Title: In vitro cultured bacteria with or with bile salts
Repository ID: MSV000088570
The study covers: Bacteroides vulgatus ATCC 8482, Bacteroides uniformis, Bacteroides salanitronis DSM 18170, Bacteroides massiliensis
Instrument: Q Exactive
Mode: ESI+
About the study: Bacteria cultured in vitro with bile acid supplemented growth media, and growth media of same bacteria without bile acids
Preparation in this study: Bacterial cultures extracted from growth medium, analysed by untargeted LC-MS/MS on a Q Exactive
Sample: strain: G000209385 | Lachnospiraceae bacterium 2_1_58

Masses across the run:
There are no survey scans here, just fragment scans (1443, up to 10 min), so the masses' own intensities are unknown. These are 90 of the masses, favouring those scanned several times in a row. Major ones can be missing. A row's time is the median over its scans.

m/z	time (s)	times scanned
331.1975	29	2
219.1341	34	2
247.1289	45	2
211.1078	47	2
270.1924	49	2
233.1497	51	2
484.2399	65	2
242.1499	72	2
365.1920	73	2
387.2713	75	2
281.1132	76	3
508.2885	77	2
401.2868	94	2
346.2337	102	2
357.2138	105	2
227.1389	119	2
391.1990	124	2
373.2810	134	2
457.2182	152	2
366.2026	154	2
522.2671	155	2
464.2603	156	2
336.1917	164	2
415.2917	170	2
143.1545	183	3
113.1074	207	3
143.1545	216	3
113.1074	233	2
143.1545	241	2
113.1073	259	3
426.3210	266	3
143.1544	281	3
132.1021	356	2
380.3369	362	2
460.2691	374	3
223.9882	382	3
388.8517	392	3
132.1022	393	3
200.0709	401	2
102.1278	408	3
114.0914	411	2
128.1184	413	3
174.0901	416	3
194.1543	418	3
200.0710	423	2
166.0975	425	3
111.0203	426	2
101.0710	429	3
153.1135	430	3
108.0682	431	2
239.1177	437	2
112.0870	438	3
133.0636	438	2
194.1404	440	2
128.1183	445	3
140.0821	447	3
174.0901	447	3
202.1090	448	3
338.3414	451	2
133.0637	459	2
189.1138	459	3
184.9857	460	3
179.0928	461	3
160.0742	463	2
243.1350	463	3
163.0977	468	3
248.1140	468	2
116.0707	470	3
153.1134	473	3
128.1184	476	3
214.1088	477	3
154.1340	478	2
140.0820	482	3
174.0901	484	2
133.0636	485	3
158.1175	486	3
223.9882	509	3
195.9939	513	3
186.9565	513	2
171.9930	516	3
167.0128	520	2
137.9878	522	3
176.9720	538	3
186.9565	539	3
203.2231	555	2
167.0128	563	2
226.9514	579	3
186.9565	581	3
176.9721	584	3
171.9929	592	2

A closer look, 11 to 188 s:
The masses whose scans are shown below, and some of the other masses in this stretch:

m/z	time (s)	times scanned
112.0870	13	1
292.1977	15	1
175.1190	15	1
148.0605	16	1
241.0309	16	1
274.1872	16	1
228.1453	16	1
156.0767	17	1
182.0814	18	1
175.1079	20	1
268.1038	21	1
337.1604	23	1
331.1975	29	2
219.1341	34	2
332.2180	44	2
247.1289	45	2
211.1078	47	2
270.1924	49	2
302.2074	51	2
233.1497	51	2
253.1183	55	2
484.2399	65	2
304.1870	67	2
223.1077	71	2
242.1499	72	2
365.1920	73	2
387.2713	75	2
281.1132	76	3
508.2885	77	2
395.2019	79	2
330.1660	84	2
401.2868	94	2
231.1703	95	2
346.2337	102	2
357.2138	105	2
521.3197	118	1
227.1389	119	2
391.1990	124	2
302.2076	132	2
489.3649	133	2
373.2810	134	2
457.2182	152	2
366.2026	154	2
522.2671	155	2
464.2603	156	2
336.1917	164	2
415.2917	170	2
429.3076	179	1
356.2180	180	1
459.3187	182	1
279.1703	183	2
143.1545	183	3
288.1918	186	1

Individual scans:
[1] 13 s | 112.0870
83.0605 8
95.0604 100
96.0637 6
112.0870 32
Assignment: [M+H]+ of C5H9N3: Histamine, NCCc1c[nH]cn1. Class: Organonitrogen compounds.
Structure candidates for C5H9N3 [M+H]+, most likely first: Histamine, NCCc1c[nH]cn1 (97%); other (3%)
Peak assignments: m/z 83.0605 C4H7N2+ (CH3N lost); m/z 95.0604 C5H7N2+ (NH3 lost); m/z 112.0870 precursor

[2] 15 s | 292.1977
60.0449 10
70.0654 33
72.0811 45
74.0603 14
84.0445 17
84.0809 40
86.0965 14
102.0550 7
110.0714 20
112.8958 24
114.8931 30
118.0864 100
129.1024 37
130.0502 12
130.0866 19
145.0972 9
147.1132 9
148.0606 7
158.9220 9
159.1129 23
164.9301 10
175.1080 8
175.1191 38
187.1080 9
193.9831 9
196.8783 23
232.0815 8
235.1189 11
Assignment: Ion formula C11H26N5O4+; adduct and structure open. Another ion of the same compound would help confirm this.
Peak assignments: m/z 60.0449 C2H6NO+; m/z 70.0654 C4H8N+; m/z 72.0811 C4H10N+; m/z 74.0603 C3H8NO+; m/z 84.0445 C4H6NO+; m/z 84.0809 C5H10N+; m/z 86.0965 C5H12N+; m/z 102.0550 C4H8NO2+ (C7H18N4O2 lost); m/z 110.0714 C5H8N3+; m/z 118.0864 C5H12NO2+ (C6H14N4O2 lost); m/z 129.1024 C6H13N2O+ (C5H13N3O3 lost); m/z 130.0502 C5H8NO3+ (C6H18N4O lost); m/z 130.0866 C6H12NO2+ (C5H14N4O2 lost); m/z 145.0972 C6H13N2O2+ (C5H13N3O2 lost); m/z 147.1132 C6H15N2O2+ (C5H11N3O2 lost); m/z 148.0606 C5H10NO4+ (C6H16N4 lost); m/z 159.1129 C7H15N2O2+ (C4H11N3O2 lost); m/z 175.1080 C7H15N2O3+ (C4H11N3O lost); m/z 175.1191 C6H15N4O2+ (C5H11NO2 lost); m/z 187.1080 C8H15N2O3+ (C3H11N3O lost)

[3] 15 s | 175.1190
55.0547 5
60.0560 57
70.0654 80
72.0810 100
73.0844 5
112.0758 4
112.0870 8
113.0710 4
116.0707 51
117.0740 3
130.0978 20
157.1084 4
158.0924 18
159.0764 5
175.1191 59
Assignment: Putatively Arginine (C6H14N4O2, [M+H]+): N=C(N)NCCCC(N)C(=O)O. Belongs to Organic acids and derivatives / Carboxylic acids and derivatives.
Peak assignments: m/z 70.0654 C4H8N+ (C2H7N3O2 lost); m/z 72.0810 C4H10N+ (C2H5N3O2 lost); m/z 112.0870 C5H10N3+ (CH5NO2 lost); m/z 113.0710 C5H9N2O+ (CH6N2O lost); m/z 116.0707 C5H10NO2+ (*CCCC(N)C(=O)O); m/z 130.0978 C5H12N3O+ (CH3NO lost); m/z 157.1084 C6H13N4O+ (H2O lost); m/z 158.0924 C6H12N3O2+ (NH3 lost); m/z 175.1191 precursor

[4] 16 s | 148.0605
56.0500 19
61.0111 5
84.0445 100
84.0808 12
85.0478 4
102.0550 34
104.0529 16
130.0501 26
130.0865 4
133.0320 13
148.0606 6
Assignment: Ion formula C5H10NO4+; adduct and structure open. Class: Carboxylic acids and derivatives.
Peak assignments: m/z 56.0500 C3H6N+ (C2H4O4 lost); m/z 84.0445 C4H6NO+ (CH2O2 + H2O lost); m/z 102.0550 C4H8NO2+ (CH2O2 lost); m/z 130.0501 C5H8NO3+ (H2O lost); m/z 148.0606 precursor

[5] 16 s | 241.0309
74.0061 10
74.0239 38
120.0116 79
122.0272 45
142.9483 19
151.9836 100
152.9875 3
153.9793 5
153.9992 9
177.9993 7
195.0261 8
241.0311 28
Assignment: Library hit: Cystine; C6H12N2O4S2; [M+H]+; NC(CSSCC(N)C(=O)O)C(=O)O. Belongs to Organic acids and derivatives / Carboxylic acids and derivatives.
Peak assignments: m/z 74.0061 C2H4NS+ (C4H9NO4S lost); m/z 74.0239 C2H4NO2+ (C4H9NO2S2 lost); m/z 120.0116 C3H6NO2S+ (C3H7NO2S lost); m/z 122.0272 C3H8NO2S+ (C3H5NO2S lost); m/z 151.9836 C3H6NO2S2+ (C3H7NO2 lost); m/z 153.9992 C3H8NO2S2+ (C3H5NO2 lost); m/z 177.9993 C5H8NO2S2+ (CH5NO2 lost); m/z 195.0261 C5H11N2O2S2+ (CH2O2 lost); m/z 241.0311 precursor

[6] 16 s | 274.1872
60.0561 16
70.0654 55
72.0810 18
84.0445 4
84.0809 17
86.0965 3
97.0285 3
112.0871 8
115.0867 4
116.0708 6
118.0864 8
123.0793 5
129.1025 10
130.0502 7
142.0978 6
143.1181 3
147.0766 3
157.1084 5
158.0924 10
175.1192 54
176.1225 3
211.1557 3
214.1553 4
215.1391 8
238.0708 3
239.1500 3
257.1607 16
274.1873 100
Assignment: Likely formula C11H23N5O3 ([M+H]+, ion C11H24N5O3+). Class: Carboxylic acids and derivatives.
Structure candidates for C11H23N5O3 [M+H]+, most likely first: Arg-Val, CC(C)C(NC(=O)C(N)CCCNC(=N)N)C(=O)O (7%); Valylarginine, CC(C)C(N)C(=O)NC(CCCNC(=N)N)C(=O)O (4%); other (89%)
Peak assignments: m/z 70.0654 C4H8N+; m/z 72.0810 C4H10N+; m/z 84.0445 C4H6NO+ (C7H18N4O2 lost); m/z 84.0809 C5H10N+ (C6H14N4O3 lost); m/z 86.0965 C5H12N+ (C6H12N4O3 lost); m/z 97.0285 C5H5O2+ (C6H19N5O lost); m/z 112.0871 C5H10N3+ (C6H14N2O3 lost); m/z 115.0867 C5H11N2O+ (C6H13N3O2 lost); m/z 116.0708 C5H10NO2+ (C6H14N4O lost); m/z 118.0864 C5H12NO2+ (C6H12N4O lost); m/z 129.1025 C6H13N2O+ (C5H11N3O2 lost); m/z 130.0502 C5H8NO3+ (C6H16N4 lost); m/z 142.0978 C6H12N3O+ (C5H12N2O2 lost); m/z 143.1181 C7H15N2O+ (C4H9N3O2 lost); m/z 147.0766 C5H11N2O3+ (C6H13N3 lost); m/z 157.1084 C6H13N4O+ (C5H11NO2 lost); m/z 158.0924 C6H12N3O2+ (C5H12N2O lost); m/z 175.1192 C6H15N4O2+ (C5H9NO lost); m/z 211.1557 C10H19N4O+ (CH5NO2 lost); m/z 214.1553 C10H20N3O2+ (CH4N2O lost); m/z 215.1391 C10H19N2O3+ (CH5N3 lost); m/z 239.1500 C11H19N4O2+ (H2O + NH3 lost); m/z 257.1607 C11H21N4O3+ (NH3 lost); m/z 274.1873 precursor

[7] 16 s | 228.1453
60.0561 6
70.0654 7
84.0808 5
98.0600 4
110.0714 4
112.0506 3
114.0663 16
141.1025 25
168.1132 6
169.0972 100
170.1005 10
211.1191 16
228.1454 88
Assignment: Likely formula C9H17N5O2 ([M+H]+, ion C9H18N5O2+). Class: Carboxylic acids and derivatives.
Structure candidates for C9H17N5O2 [M+H]+, most likely first: CC1NC(=O)C(CCCNC(=N)N)NC1=O (in silico) (15%); CCN1C(=O)NC(=O)C1CCCN=C(N)N (3%); other (82%)
Peak assignments: m/z 70.0654 C4H8N+ (C5H10N4O2 lost); m/z 84.0808 C5H10N+ (C4H8N4O2 lost); m/z 98.0600 C5H8NO+ (C4H10N4O lost); m/z 110.0714 C5H8N3+ (C4H10N2O2 lost); m/z 114.0663 C4H8N3O+ (C5H10N2O lost); m/z 141.1025 C7H13N2O+ (C2H5N3O lost); m/z 168.1132 C8H14N3O+ (CH4N2O lost); m/z 169.0972 C8H13N2O2+ (CH5N3 lost); m/z 211.1191 C9H15N4O2+ (NH3 lost); m/z 228.1454 precursor

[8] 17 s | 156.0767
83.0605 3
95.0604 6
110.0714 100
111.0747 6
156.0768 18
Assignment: histidine, C6H9N3O2, [M+H]+, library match (level 2). SMILES NC(Cc1c[nH]cn1)C(=O)O. (Carboxylic acids and derivatives).
Peak assignments: m/z 83.0605 C4H7N2+ (*Cc1c[nH]cn1); m/z 95.0604 C5H7N2+ (CH3NO2 lost); m/z 110.0714 C5H8N3+ histidine immonium; m/z 156.0768 precursor

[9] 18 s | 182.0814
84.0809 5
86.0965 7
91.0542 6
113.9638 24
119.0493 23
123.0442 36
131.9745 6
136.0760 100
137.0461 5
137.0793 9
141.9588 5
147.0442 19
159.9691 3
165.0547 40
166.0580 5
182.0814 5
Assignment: Tentative: Tyrosine (C9H11NO3, [M+H]+), NC(Cc1ccc(O)cc1)C(=O)O, or a close isomer. Class: Organic acids and derivatives / Carboxylic acids and derivatives.
Peak assignments: m/z 91.0542 C7H7+ (C2H5NO3 lost); m/z 119.0493 C8H7O+ (CH5NO2 lost); m/z 123.0442 C7H7O2+ (C2H5NO lost); m/z 136.0760 C8H10NO+ (CH2O2 lost); m/z 147.0442 C9H7O2+ (H2O + NH3 lost); m/z 165.0547 C9H9O3+ (NH3 lost); m/z 182.0814 precursor

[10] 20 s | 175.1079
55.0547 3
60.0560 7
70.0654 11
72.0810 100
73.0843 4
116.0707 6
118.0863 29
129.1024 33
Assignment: Neutral formula C7H14N2O3 ([M+H]+); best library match Gly-Val, SMILES CC(C)C(NC(=O)CN)C(=O)O. (Carboxylic acids and derivatives).
Peak assignments: m/z 55.0547 C4H7+ (C3H8N2O3 lost); m/z 70.0654 C4H8N+ (C3H7NO3 lost); m/z 72.0810 C4H10N+ valine immonium; m/z 116.0707 C5H10NO2+ (*NC(C(=O)O)C(C)C); m/z 118.0863 C5H12NO2+ (*NC(C(=O)O)C(C)C); m/z 129.1024 C6H13N2O+ (CH2O2 lost)

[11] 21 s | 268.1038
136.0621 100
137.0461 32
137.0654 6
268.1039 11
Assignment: [M+H]+ of C10H13N5O4: Adenosine, Nc1ncnc2c1ncn2C1OC(CO)C(O)C1O. Class: Purine nucleosides.
Structure candidates for C10H13N5O4 [M+H]+, most likely first: Adenosine, Nc1ncnc2c1ncn2C1OC(CO)C(O)C1O (92%); other (8%)
Peak assignments: m/z 136.0621 C5H6N5+ protonated adenine; m/z 137.0461 C5H5N4O+ (C5H9NO3 lost); m/z 268.1039 precursor

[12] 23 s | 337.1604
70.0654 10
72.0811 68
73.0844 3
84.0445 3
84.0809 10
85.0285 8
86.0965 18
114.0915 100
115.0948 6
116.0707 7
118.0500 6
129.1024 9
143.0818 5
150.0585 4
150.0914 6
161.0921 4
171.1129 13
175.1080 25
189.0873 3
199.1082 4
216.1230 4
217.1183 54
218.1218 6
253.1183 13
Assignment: Likely formula C13H24N2O8 ([M+H]+, ion C13H25N2O8+). Class: Carboxylic acids and derivatives.
Peak assignments: m/z 70.0654 C4H8N+; m/z 72.0811 C4H10N+; m/z 84.0809 C5H10N+; m/z 85.0285 C4H5O2+; m/z 86.0965 C5H12N+; m/z 114.0915 C6H12NO+; m/z 116.0707 C5H10NO2+; m/z 118.0500 C4H8NO3+; m/z 129.1024 C6H13N2O+; m/z 143.0818 C6H11N2O2+ (C7H14O6 lost); m/z 150.0914 C9H12NO+; m/z 171.1129 C8H15N2O2+ (C5H10O6 lost); m/z 175.1080 C7H15N2O3+ (C6H10O5 lost); m/z 199.1082 C9H15N2O3+ (C4H10O5 lost); m/z 216.1230 C10H18NO4+ (C3H7NO4 lost); m/z 217.1183 C9H17N2O4+ (C4H8O4 lost); m/z 253.1183 C12H17N2O4+

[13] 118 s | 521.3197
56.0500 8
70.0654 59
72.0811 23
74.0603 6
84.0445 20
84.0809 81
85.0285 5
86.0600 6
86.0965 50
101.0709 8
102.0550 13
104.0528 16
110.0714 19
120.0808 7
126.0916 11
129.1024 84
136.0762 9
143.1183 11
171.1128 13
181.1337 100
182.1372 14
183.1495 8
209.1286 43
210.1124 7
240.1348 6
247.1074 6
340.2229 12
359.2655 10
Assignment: Ranked ion formulas (unconfirmed): C32H45N2O2S+, score 0.14. Low-mass fragments fit 171.1128 C8H15N2O2+, 143.1183 C7H15N2O+, 136.0762 C8H10NO+, 129.1024 C6H13N2O+, 126.0916 C7H12NO+, 120.0808 C8H10N+, 110.0714 C5H8N3+, 102.0550 C4H8NO2+, 101.0709 C4H9N2O+, 86.0965 C5H12N+, 86.0600 C4H8NO+, 85.0285 C4H5O2+, 84.0809 C5H10N+, 84.0445 C4H6NO+, 74.0603 C3H8NO+, 72.0811 C4H10N+, 70.0654 C4H8N+, 56.0500 C3H6N+.

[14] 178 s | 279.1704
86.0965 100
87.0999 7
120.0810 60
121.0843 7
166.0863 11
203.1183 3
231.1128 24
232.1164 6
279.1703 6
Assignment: C15H22N2O3, [M+H]+: H-Leu-Phe-OH or an isomer (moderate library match). CC(C)CC(N)C(=O)NC(Cc1ccccc1)C(=O)O. Class: Carboxylic acids and derivatives.
Peak assignments: m/z 86.0965 C5H12N+ (C10H11NO3 lost); m/z 120.0810 C8H10N+ (C7H13NO3 lost); m/z 166.0863 C9H12NO2+ (C6H11NO lost); m/z 279.1703 precursor

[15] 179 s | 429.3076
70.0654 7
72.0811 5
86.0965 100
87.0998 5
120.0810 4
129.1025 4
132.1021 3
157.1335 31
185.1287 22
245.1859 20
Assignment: Likely formula C21H40N4O5 ([M+H]+, ion C21H41N4O5+). Class: Polypeptides.
Peak assignments: m/z 70.0654 C4H8N+; m/z 72.0811 C4H10N+; m/z 86.0965 C5H12N+; m/z 120.0810 C8H10N+; m/z 157.1335 C8H17N2O+; m/z 185.1287 C9H17N2O2+; m/z 245.1859 C12H25N2O3+ (C9H16N2O2 lost)

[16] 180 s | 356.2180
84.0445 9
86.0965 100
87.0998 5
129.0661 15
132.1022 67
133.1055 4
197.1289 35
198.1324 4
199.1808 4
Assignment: Ion formula C17H30N3O5+; adduct and structure open.
Peak assignments: m/z 84.0445 C4H6NO+; m/z 86.0965 C5H12N+; m/z 129.0661 C5H9N2O2+; m/z 132.1022 C6H14NO2+; m/z 197.1289 C10H17N2O2+ (C7H13NO3 lost); m/z 199.1808 C11H23N2O+ (C6H7NO4 lost)

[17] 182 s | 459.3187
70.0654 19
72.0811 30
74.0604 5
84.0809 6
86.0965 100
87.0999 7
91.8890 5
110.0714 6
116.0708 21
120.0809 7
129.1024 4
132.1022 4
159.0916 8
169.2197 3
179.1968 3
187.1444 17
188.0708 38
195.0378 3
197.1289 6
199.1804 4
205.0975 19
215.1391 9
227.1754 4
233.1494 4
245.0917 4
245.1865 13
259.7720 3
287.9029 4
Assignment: Likely formula C22H42N4O6 ([M+H]+, ion C22H43N4O6+).
Peak assignments: m/z 70.0654 C4H8N+; m/z 72.0811 C4H10N+; m/z 74.0604 C3H8NO+; m/z 84.0809 C5H10N+; m/z 86.0965 C5H12N+; m/z 110.0714 C5H8N3+; m/z 116.0708 C5H10NO2+; m/z 120.0809 C8H10N+; m/z 129.1024 C6H13N2O+; m/z 159.0916 C10H11N2+; m/z 187.1444 C9H19N2O2+; m/z 188.0708 C11H10NO2+; m/z 197.1289 C10H17N2O2+; m/z 205.0975 C11H13N2O2+; m/z 215.1391 C10H19N2O3+; m/z 227.1754 C12H23N2O2+; m/z 233.1494 C10H21N2O4+; m/z 245.1865 C12H25N2O3+

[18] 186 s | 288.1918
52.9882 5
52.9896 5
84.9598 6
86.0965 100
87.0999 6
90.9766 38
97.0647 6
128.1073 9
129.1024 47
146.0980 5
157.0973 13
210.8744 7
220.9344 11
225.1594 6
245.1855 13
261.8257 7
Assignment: Likely formula C13H25N3O4 ([M+H]+, ion C13H26N3O4+). Class: Carboxylic acids and derivatives.
Structure candidates for C13H25N3O4 [M+H]+, most likely first: CCC(C)C(NC(=O)C(CC(C)C)NC(N)=O)C(=O)O (10%); CCC(C)C(NC(N)=O)C(=O)NC(CC(C)C)C(=O)O (4%); other (86%)
Peak assignments: m/z 86.0965 C5H12N+; m/z 97.0647 C6H9O+ (C7H17N3O3 lost); m/z 128.1073 C7H14NO+ (C6H12N2O3 lost); m/z 129.1024 C6H13N2O+ (C7H13NO3 lost); m/z 157.0973 C7H13N2O2+ (C6H13NO2 lost); m/z 225.1594 C12H21N2O2+ (CH5NO2 lost); m/z 245.1855 C12H25N2O3+ (HNCO lost)

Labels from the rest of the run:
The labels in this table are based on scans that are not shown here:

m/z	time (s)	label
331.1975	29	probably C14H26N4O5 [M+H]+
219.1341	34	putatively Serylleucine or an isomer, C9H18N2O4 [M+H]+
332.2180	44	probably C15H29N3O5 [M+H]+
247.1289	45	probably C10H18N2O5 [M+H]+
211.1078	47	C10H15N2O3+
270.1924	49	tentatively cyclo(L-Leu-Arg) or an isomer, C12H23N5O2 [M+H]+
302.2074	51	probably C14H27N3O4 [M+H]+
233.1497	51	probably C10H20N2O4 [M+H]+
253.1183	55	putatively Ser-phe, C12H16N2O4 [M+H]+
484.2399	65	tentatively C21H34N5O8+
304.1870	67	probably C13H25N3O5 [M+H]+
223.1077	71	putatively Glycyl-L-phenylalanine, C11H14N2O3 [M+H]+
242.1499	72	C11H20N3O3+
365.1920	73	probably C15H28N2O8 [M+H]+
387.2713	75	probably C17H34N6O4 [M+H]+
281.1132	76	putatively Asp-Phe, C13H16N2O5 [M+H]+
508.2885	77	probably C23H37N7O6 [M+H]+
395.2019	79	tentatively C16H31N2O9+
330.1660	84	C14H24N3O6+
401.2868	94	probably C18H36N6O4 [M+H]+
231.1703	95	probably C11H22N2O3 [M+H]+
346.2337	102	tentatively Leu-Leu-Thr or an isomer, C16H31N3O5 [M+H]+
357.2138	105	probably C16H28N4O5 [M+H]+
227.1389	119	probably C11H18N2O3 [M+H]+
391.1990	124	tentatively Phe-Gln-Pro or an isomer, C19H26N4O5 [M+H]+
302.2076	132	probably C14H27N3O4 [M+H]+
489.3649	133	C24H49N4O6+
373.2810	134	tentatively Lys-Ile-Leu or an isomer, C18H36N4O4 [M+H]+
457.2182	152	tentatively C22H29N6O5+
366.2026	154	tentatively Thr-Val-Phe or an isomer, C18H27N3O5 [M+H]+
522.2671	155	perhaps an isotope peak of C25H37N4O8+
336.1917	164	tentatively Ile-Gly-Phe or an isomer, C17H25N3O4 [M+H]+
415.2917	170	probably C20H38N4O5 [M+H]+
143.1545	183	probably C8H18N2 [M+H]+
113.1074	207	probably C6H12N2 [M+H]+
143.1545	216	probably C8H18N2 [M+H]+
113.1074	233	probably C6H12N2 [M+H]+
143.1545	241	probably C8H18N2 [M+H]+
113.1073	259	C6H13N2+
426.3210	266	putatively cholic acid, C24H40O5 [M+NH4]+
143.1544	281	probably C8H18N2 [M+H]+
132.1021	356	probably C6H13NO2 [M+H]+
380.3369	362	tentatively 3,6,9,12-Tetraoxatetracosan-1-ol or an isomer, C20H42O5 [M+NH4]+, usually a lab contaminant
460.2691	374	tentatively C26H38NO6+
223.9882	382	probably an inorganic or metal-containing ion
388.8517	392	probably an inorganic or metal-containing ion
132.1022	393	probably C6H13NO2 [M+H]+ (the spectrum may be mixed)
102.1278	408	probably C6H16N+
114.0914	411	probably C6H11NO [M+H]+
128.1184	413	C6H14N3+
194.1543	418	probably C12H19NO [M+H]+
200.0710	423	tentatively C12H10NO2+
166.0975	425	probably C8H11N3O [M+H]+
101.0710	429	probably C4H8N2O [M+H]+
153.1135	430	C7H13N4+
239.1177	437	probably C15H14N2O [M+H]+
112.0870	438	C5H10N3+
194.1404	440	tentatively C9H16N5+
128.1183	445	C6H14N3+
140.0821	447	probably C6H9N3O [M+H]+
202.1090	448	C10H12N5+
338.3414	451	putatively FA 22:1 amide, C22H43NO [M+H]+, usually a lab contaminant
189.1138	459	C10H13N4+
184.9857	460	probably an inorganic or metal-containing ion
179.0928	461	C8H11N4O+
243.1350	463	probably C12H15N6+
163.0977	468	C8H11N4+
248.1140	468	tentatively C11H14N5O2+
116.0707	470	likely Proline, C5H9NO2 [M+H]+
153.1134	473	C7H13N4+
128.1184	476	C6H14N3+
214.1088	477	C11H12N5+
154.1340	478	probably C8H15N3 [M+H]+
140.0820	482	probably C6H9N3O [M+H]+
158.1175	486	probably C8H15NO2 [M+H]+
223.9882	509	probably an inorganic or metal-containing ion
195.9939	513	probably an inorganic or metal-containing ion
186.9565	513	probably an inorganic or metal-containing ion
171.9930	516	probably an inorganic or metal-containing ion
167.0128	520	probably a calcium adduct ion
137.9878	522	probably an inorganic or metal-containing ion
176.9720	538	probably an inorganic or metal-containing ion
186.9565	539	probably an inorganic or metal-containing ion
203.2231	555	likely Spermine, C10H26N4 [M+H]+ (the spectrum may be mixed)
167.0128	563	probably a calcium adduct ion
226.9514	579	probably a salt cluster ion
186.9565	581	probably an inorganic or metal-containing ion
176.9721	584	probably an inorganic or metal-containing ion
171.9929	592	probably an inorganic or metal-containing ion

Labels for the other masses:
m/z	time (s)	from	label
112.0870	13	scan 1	Histamine, C5H9N3 [M+H]+
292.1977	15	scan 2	probably C11H26N5O4+
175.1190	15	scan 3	putatively Arginine, C6H14N4O2 [M+H]+
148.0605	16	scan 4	C5H10NO4+
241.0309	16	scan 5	putatively Cystine, C6H12N2O4S2 [M+H]+
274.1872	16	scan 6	probably C11H23N5O3 [M+H]+
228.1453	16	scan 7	probably C9H17N5O2 [M+H]+
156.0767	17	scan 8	putatively histidine, C6H9N3O2 [M+H]+
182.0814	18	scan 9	tentatively Tyrosine or an isomer, C9H11NO3 [M+H]+
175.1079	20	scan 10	putatively Gly-Val, C7H14N2O3 [M+H]+
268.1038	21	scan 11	Adenosine, C10H13N5O4 [M+H]+
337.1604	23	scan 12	probably C13H24N2O8 [M+H]+
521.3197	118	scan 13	not assigned
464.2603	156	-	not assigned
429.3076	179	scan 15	probably C21H40N4O5 [M+H]+
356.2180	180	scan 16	C17H30N3O5+
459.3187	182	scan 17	probably C22H42N4O6 [M+H]+
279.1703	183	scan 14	tentatively H-Leu-Phe-OH or an isomer, C15H22N2O3 [M+H]+
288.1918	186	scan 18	probably C13H25N3O4 [M+H]+
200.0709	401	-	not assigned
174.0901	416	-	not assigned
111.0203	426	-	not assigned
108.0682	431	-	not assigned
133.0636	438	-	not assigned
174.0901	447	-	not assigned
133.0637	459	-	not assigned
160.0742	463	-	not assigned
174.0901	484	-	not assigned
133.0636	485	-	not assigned